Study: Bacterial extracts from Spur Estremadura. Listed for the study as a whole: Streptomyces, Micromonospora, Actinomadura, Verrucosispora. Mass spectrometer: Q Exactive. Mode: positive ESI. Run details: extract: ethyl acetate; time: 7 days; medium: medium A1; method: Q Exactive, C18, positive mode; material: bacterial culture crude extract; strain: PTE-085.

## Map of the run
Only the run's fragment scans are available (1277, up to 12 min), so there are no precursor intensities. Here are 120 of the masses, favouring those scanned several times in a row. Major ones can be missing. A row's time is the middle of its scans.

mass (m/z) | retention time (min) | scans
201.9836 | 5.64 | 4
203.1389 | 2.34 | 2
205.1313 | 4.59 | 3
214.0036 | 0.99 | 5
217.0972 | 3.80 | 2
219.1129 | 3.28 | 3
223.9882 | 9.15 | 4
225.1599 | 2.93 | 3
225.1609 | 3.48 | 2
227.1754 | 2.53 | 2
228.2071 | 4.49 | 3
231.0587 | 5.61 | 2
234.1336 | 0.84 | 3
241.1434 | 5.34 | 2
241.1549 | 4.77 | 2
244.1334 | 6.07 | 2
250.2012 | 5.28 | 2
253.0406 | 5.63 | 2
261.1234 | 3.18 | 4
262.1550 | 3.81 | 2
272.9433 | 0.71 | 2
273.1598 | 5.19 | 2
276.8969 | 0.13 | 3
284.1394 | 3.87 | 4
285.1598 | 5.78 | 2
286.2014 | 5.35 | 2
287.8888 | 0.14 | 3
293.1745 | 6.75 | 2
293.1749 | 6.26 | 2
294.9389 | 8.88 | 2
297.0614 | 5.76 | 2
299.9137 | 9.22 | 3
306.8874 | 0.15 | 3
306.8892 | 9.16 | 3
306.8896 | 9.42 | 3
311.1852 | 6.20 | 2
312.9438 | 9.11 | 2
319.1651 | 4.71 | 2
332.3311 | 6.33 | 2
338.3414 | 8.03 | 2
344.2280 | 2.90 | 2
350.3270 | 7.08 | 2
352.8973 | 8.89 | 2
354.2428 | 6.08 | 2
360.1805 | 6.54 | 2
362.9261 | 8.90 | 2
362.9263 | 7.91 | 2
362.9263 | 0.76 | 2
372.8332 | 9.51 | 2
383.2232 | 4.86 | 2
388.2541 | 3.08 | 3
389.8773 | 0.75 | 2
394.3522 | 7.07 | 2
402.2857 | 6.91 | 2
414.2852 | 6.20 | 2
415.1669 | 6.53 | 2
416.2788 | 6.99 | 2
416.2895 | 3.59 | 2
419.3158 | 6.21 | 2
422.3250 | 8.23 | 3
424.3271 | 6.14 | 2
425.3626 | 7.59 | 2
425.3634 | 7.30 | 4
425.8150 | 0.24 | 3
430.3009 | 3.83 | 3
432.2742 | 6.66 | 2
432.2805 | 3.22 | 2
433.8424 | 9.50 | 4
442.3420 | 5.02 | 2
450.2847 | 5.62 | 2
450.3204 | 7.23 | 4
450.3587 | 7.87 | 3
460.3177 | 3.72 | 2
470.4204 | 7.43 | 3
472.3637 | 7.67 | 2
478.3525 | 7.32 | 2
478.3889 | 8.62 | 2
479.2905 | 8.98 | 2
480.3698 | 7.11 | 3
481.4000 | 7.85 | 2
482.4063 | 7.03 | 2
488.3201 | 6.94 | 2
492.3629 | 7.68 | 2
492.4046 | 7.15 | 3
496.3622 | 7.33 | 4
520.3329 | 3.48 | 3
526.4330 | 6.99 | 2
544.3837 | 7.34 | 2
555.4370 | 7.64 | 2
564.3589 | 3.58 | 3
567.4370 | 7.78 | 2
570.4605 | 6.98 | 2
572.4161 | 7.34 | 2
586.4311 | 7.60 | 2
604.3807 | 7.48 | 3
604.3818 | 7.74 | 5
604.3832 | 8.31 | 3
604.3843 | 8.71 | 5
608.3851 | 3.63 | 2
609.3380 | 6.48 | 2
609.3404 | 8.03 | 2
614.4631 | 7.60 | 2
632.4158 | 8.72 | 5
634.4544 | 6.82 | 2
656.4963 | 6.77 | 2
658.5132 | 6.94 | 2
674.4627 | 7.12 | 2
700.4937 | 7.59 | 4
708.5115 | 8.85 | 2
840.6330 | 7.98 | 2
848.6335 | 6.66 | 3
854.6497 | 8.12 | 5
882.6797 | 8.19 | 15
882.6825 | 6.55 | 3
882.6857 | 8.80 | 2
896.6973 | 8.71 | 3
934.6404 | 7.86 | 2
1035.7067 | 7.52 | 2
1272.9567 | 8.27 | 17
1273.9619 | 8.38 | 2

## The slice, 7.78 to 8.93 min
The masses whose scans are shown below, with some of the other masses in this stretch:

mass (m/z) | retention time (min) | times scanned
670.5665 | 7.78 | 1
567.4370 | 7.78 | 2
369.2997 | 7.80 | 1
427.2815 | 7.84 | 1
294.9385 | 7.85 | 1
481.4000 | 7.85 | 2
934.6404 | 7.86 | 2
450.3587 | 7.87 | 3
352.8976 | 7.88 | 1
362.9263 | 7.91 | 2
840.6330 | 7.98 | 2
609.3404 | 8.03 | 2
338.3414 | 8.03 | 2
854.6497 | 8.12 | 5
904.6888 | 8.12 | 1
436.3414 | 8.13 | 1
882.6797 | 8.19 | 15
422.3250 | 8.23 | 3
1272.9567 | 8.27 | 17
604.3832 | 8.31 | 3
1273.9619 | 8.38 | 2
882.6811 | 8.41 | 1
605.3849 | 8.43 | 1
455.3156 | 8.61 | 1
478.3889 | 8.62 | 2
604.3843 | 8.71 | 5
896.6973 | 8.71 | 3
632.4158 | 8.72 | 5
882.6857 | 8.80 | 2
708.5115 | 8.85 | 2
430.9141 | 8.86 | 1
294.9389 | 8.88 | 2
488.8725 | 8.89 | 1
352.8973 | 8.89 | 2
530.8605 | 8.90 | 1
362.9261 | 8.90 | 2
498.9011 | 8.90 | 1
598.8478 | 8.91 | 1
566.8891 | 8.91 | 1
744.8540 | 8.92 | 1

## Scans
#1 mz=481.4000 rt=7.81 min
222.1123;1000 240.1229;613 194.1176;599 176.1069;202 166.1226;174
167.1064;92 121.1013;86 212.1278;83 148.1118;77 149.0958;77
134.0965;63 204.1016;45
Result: Ion C28H53N2O4+, likely [M+NH4]+ of C28H49NO4; structure open. Confidence 0.78.
Peak assignments:
- 121.1013: C9H13+
- 134.0965: C9H12N+
- 148.1118: C10H14N+
- 149.0958: C10H13O+
- 166.1226: C10H16NO+
- 167.1064: C10H15O2+
- 176.1069: C11H14NO+
- 194.1176: C11H16NO2+
- 204.1016: C12H14NO2+
- 212.1278: C11H18NO3+
- 222.1123: C12H16NO3+
- 240.1229: C12H18NO4+

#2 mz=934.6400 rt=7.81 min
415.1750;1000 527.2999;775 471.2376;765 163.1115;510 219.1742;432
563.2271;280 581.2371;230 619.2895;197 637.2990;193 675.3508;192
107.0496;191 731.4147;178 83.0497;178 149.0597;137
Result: Likely CC(C)(C)c1cc(CCC(=O)OCC(CO)(COC(=O)CCc2cc(C(C)(C)C)c(O)c(C(C)(C)C)c2)COC(=O)CCc2cc(C(C)(C)C)c(O)c(C(C)(C)C)c2)cc(C(C)(C)C)c1O (C56H84O10, [M+NH4]+). Confidence 0.75.
Peak assignments:
- 83.0497: C5H7O+
- 107.0496: C7H7O+ hydroxybenzyl
- 149.0597: C9H9O2+
- 163.1115: C11H15O+
- 219.1742: C15H23O+ (piece *Cc1cc(C(C)(C)C)c(O)c(C(C)(C)C)c1)
- 415.1750: C23H27O7+
- 471.2376: C27H35O7+
- 527.2999: C31H43O7+
- 581.2371: C32H37O10+
- 637.2990: C36H45O10+
Possible structures for C56H84O10 [M+NH4]+ (probability):
- CC(C)(C)c1cc(CCC(=O)OCC(CO)(COC(=O)CCc2cc(C(C)(C)C)c(O)c(C(C)(C)C)c2)COC(=O)CCc2cc(C(C)(C)C)c(O)c(C(C)(C)C)c2)cc(C(C)(C)C)c1O: 0.75
- other: 0.25

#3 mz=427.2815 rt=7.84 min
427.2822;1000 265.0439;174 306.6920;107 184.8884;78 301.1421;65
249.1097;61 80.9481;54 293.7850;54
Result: Ion formula C25H40NaO4+; adduct and structure open. Another ion of the same compound would help confirm this.

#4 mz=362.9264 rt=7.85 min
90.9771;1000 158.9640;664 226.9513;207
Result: Likely salt cluster ion. Confidence 0.94.

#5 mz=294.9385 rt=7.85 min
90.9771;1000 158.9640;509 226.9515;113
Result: Likely salt cluster ion. Confidence 0.80.

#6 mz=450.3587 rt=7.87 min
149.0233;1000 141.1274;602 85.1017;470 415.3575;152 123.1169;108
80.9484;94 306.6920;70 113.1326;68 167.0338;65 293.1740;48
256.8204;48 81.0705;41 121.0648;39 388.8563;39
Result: Ion formula probably C27H48NO4+. This scan alone may not settle the call. Confidence 0.76.
Peak assignments:
- 81.0705: C6H9+
- 85.1017: C6H13+
- 113.1326: C8H17+
- 123.1169: C9H15+
- 141.1274: C9H17O+
- 149.0233: C8H5O3+
- 167.0338: C8H7O4+
- 293.1740: C17H25O4+

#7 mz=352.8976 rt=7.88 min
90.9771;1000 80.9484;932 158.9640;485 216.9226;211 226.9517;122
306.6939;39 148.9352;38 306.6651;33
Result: Likely inorganic or metal-containing ion. Confidence 0.80.

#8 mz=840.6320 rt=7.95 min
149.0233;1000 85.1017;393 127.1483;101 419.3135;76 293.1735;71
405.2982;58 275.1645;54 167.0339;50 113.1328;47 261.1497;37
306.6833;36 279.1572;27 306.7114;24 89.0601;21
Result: Low-mass fragments fit 127.1483 C9H19+, 85.1017 C6H13+.

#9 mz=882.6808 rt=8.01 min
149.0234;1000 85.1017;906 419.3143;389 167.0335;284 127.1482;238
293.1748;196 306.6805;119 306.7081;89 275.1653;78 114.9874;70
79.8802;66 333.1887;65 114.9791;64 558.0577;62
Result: Low-mass fragments fit 127.1482 C9H19+, 85.1017 C6H13+.

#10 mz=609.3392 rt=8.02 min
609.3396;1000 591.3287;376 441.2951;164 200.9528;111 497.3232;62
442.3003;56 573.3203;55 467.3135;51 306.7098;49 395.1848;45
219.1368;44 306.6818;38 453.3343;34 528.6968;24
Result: Ion C34H50NaO8+, likely [M+Na]+ of C34H50O8; structure open. Confidence 0.96.
Peak assignments:
- 441.2951: C26H42NaO4+
- 591.3287: C34H48NaO7+ (loss of H2O)
- 609.3396: C34H50NaO8+ (precursor)
Possible structures for C34H50O8 [M+Na]+ (probability):
- Tetronomycin, C=C1OC(=O)C(C(=O)C(C)C2C(C)CCCC2C=C(CO)C2OC(C=CCC3CCC(C(C)OC)O3)CCC2C)=C1O: 0.24
- CCC(C)C1OC2(CCC1C)CC1CC(CC(O)C(C)=CC(C)C=CC=C3COC4C(O)C(C)=CC(C(=O)O1)C34O)O2: 0.04
- other: 0.72

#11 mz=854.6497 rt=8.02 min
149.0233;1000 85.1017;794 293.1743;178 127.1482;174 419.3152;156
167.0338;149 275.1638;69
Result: [2M+NH4]+ of C26H42O4; a weak lead is Diisononyl phthalate, CC(C)CCCCCCOC(=O)c1ccccc1C(=O)OCCCCCCC(C)C or something close to it. Another ion of the same compound would help confirm this. Confidence 0.54.
Peak assignments:
- 85.1017: C6H13+
- 127.1482: C9H19+
- 149.0233: C8H5O3+
- 167.0338: C8H7O4+
- 275.1638: C17H23O3+
- 293.1743: C17H25O4+
- 419.3152: C26H43O4+

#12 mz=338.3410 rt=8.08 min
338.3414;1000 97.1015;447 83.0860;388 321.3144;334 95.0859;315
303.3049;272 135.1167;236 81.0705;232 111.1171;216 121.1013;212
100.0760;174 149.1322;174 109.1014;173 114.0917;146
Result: Ion C22H44NO+, likely [M+H]+ of C22H43NO; structure open. Confidence 0.98. Likely class: Fatty Acyls.
Peak assignments:
- 81.0705: C6H9+
- 83.0860: C6H11+
- 95.0859: C7H11+
- 97.1015: C7H13+
- 100.0760: C5H10NO+
- 109.1014: C8H13+
- 111.1171: C8H15+
- 114.0917: C6H12NO+
- 121.1013: C9H13+
- 135.1167: C10H15+
- 149.1322: C11H17+
- 303.3049: C22H39+ (loss of H2O + NH3)
- 321.3144: C22H41O+ (loss of NH3)
- 338.3414: C22H44NO+ (precursor)

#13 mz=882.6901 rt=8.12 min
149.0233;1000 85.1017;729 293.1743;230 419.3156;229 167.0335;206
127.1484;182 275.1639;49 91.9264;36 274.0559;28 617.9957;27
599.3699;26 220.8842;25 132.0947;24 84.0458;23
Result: Low-mass fragments fit 127.1484 C9H19+, 85.1017 C6H13+.

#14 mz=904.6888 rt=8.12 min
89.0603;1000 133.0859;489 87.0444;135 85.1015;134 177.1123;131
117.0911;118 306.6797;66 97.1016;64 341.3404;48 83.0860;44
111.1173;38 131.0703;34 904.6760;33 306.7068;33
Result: Ion C46H98NO15+, likely [M+NH4]+ of C46H94O15; structure open. Confidence 0.87. Likely class: Organooxygen compounds.
Peak assignments:
- 83.0860: C6H11+
- 85.1015: C6H13+
- 87.0444: C4H7O2+
- 89.0603: C4H9O2+
- 97.1016: C7H13+
- 117.0911: C6H13O2+
- 133.0859: C6H13O3+
- 177.1123: C8H17O4+
- 341.3404: C22H45O2+
Possible structures for C46H94O15 [M+NH4]+ (probability):
- CCCCCCCCCCCCCCCCCCOCCOCCOCCOCCOCCOCCOCCOCCOCCOCCOCCOCCOCCOCCO: 0.48
- other: 0.52

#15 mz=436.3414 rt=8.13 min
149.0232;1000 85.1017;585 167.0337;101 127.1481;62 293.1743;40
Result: Comes out with scan 11, and together they fit one molecule, C26H42O4, as [2M+NH4]+ there and [M+NH4]+ here. [M+NH4]+ of C26H42O4; probably Diisononyl phthalate, CC(C)CCCCCCOC(=O)c1ccccc1C(=O)OCCCCCCC(C)C or a near isomer. Confidence 0.75. Likely class: Benzene and substituted derivatives.
Peak assignments:
- 85.1017: C6H13+
- 127.1481: C9H19+
- 149.0232: C8H5O3+
- 167.0337: C8H7O4+
- 293.1743: C17H25O4+

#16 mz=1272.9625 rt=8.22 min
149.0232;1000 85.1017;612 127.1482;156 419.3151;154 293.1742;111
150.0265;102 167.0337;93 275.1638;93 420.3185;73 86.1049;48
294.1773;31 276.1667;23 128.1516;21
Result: Low-mass fragments fit 127.1482 C9H19+, 85.1017 C6H13+.

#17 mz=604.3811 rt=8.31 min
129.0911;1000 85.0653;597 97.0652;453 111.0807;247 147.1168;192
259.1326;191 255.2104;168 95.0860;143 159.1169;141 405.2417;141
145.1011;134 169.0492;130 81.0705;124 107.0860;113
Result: [M+NH4]+ of C34H50O8; best candidate, uncertain: Tetronomycin, C=C1OC(=O)C(C(=O)C(C)C2C(C)CCCC2C=C(CO)C2OC(C=CCC3CCC(C(C)OC)O3)CCC2C)=C1O. Confidence 0.65.
Peak assignments:
- 81.0705: C6H9+
- 85.0653: C5H9O+
- 95.0860: C7H11+
- 97.0652: C6H9O+
- 107.0860: C8H11+
- 111.0807: C7H11O+
- 129.0911: C7H13O2+
- 145.1011: C11H13+
- 147.1168: C11H15+
- 159.1169: C12H15+
- 169.0492: C8H9O4+
- 255.2104: C19H27+
- 259.1326: C16H19O3+
Possible structures for C34H50O8 [M+NH4]+ (probability):
- Tetronomycin, C=C1OC(=O)C(C(=O)C(C)C2C(C)CCCC2C=C(CO)C2OC(C=CCC3CCC(C(C)OC)O3)CCC2C)=C1O: 0.65
- other: 0.35

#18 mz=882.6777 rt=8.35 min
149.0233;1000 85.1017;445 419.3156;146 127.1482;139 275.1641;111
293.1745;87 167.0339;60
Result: Ion formula probably C54H92NO8+. Another ion of the same compound would help confirm this. Confidence 0.75.
Peak assignments:
- 85.1017: C6H13+
- 127.1482: C9H19+
- 149.0233: C8H5O3+
- 167.0339: C8H7O4+
- 275.1641: C17H23O3+
- 293.1745: C17H25O4+
- 419.3156: C26H43O4+

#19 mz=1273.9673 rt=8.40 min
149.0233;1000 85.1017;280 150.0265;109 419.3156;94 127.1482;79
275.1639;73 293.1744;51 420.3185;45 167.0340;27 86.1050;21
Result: Low-mass fragments fit 127.1482 C9H19+, 85.1017 C6H13+.

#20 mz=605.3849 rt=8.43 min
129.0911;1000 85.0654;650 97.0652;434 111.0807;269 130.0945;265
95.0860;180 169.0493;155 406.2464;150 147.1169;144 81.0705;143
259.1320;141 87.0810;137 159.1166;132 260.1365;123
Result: Ion formula probably C34H54NO8+. What was isolated is the M+1 isotope of that ion. Confidence 0.53.

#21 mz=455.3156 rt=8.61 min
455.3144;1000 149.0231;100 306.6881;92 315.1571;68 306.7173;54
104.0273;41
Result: Ion formula probably C27H44NaO4+. Another ion of the same compound would help confirm this.

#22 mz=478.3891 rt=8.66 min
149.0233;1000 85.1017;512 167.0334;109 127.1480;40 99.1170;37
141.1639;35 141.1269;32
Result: Ion C29H52NO4+, likely [M+NH4]+ of C29H48O4; structure open. Confidence 0.75. Likely class: Benzene and substituted derivatives.
Peak assignments:
- 85.1017: C6H13+
- 127.1480: C9H19+
- 149.0233: C8H5O3+
- 167.0334: C8H7O4+

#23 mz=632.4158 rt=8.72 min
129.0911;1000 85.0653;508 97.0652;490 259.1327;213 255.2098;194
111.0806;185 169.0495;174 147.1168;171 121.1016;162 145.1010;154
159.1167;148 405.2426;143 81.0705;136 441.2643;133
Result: Ion formula probably C36H58NO8+. Confidence 0.63.
Peak assignments:
- 81.0705: C6H9+
- 85.0653: C5H9O+
- 97.0652: C6H9O+
- 111.0806: C7H11O+
- 121.1016: C9H13+
- 129.0911: C7H13O2+
- 145.1010: C11H13+
- 147.1168: C11H15+
- 159.1167: C12H15+
- 169.0495: C8H9O4+
- 255.2098: C19H27+
- 259.1327: C16H19O3+
- 441.2643: C27H37O5+

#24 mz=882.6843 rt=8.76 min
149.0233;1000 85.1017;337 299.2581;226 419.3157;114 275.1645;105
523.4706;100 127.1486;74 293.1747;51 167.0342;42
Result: Ion C54H92NO8+, likely [2M+NH4]+ of C27H44O4; structure open. Another ion of the same compound would help confirm this. Confidence 0.74.
Peak assignments:
- 85.1017: C6H13+
- 127.1486: C9H19+
- 149.0233: C8H5O3+
- 167.0342: C8H7O4+
- 275.1645: C17H23O3+
- 293.1747: C17H25O4+
- 299.2581: C18H35O3+
- 419.3157: C26H43O4+
- 523.4706: C33H63O4+

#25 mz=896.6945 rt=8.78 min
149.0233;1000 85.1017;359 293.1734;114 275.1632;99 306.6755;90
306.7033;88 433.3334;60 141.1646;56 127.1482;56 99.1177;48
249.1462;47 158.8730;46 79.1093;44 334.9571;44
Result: Low-mass fragments fit 141.1646 C10H21+, 127.1482 C9H19+, 85.1017 C6H13+.

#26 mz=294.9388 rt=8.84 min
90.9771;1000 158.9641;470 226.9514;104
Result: Likely salt cluster ion. Confidence 0.80.

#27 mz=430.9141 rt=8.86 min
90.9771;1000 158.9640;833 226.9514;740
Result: Likely salt cluster ion. Confidence 0.80.

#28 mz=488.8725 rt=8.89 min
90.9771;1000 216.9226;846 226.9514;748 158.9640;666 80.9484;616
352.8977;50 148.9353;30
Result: Likely inorganic or metal-containing ion. Confidence 0.80.

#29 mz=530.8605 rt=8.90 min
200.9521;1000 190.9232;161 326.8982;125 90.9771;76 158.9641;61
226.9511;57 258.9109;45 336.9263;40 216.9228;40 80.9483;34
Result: Likely inorganic or metal-containing ion. Confidence 0.80.

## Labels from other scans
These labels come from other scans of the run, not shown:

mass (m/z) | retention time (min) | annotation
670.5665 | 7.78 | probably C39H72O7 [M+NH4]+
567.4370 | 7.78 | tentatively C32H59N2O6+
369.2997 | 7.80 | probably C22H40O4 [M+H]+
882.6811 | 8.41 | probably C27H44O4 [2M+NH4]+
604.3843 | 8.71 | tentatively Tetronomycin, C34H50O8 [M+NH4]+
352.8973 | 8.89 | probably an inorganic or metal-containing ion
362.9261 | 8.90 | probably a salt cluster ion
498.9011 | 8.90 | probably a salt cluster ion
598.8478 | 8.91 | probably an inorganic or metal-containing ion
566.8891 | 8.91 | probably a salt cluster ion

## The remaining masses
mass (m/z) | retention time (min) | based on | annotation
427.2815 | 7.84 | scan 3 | probably C25H40NaO4+
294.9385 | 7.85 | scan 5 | probably a salt cluster ion
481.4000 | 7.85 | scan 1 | probably C28H49NO4 [M+NH4]+
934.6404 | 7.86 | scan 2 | likely CC(C)(C)c1cc(CCC(=O)OCC(CO)(COC(=O)CCc2cc(C(C)(C)C)c(O)c(C(C)(C)C)c2)COC(=O)CCc2cc(C(C)(C)C)c(O)c(C(C)(C)C)c2)cc(C(C)(C)C)c1O, C56H84O10 [M+NH4]+, usually a lab contaminant
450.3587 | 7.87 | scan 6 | tentatively C27H48NO4+
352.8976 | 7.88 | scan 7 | probably an inorganic or metal-containing ion
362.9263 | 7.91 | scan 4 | probably a salt cluster ion
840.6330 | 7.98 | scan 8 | unassigned
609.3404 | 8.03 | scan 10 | probably C34H50O8 [M+Na]+
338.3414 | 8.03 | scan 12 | probably C22H43NO [M+H]+
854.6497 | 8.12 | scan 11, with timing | probably [2M+NH4]+ of the molecule that gives 436.3414 (likely Diisononyl phthalate or an isomer), usually a lab contaminant
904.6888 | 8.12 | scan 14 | probably C46H94O15 [M+NH4]+
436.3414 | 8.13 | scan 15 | likely Diisononyl phthalate or an isomer, C26H42O4 [M+NH4]+, usually a lab contaminant
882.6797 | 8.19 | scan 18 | tentatively C54H92NO8+
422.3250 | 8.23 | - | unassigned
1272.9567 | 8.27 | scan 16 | unassigned
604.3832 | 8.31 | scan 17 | tentatively Tetronomycin, C34H50O8 [M+NH4]+
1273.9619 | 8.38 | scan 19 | unassigned
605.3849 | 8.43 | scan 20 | perhaps an isotope peak of C34H54NO8+
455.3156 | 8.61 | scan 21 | tentatively C27H44NaO4+
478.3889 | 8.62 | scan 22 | probably C29H48O4 [M+NH4]+
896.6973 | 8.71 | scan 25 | unassigned
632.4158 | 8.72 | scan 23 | tentatively C36H58NO8+
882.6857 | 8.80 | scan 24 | probably C27H44O4 [2M+NH4]+
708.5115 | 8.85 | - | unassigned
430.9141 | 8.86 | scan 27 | probably a salt cluster ion
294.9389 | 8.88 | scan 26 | probably a salt cluster ion
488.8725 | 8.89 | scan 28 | probably an inorganic or metal-containing ion
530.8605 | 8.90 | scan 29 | probably an inorganic or metal-containing ion
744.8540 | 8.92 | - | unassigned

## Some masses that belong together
- At 8.13 min, 2 masses probably come from one molecule, likely Diisononyl phthalate or an isomer (C26H42O4), usually a lab contaminant: 436.3414 [M+NH4]+ and 854.6497 [2M+NH4]+.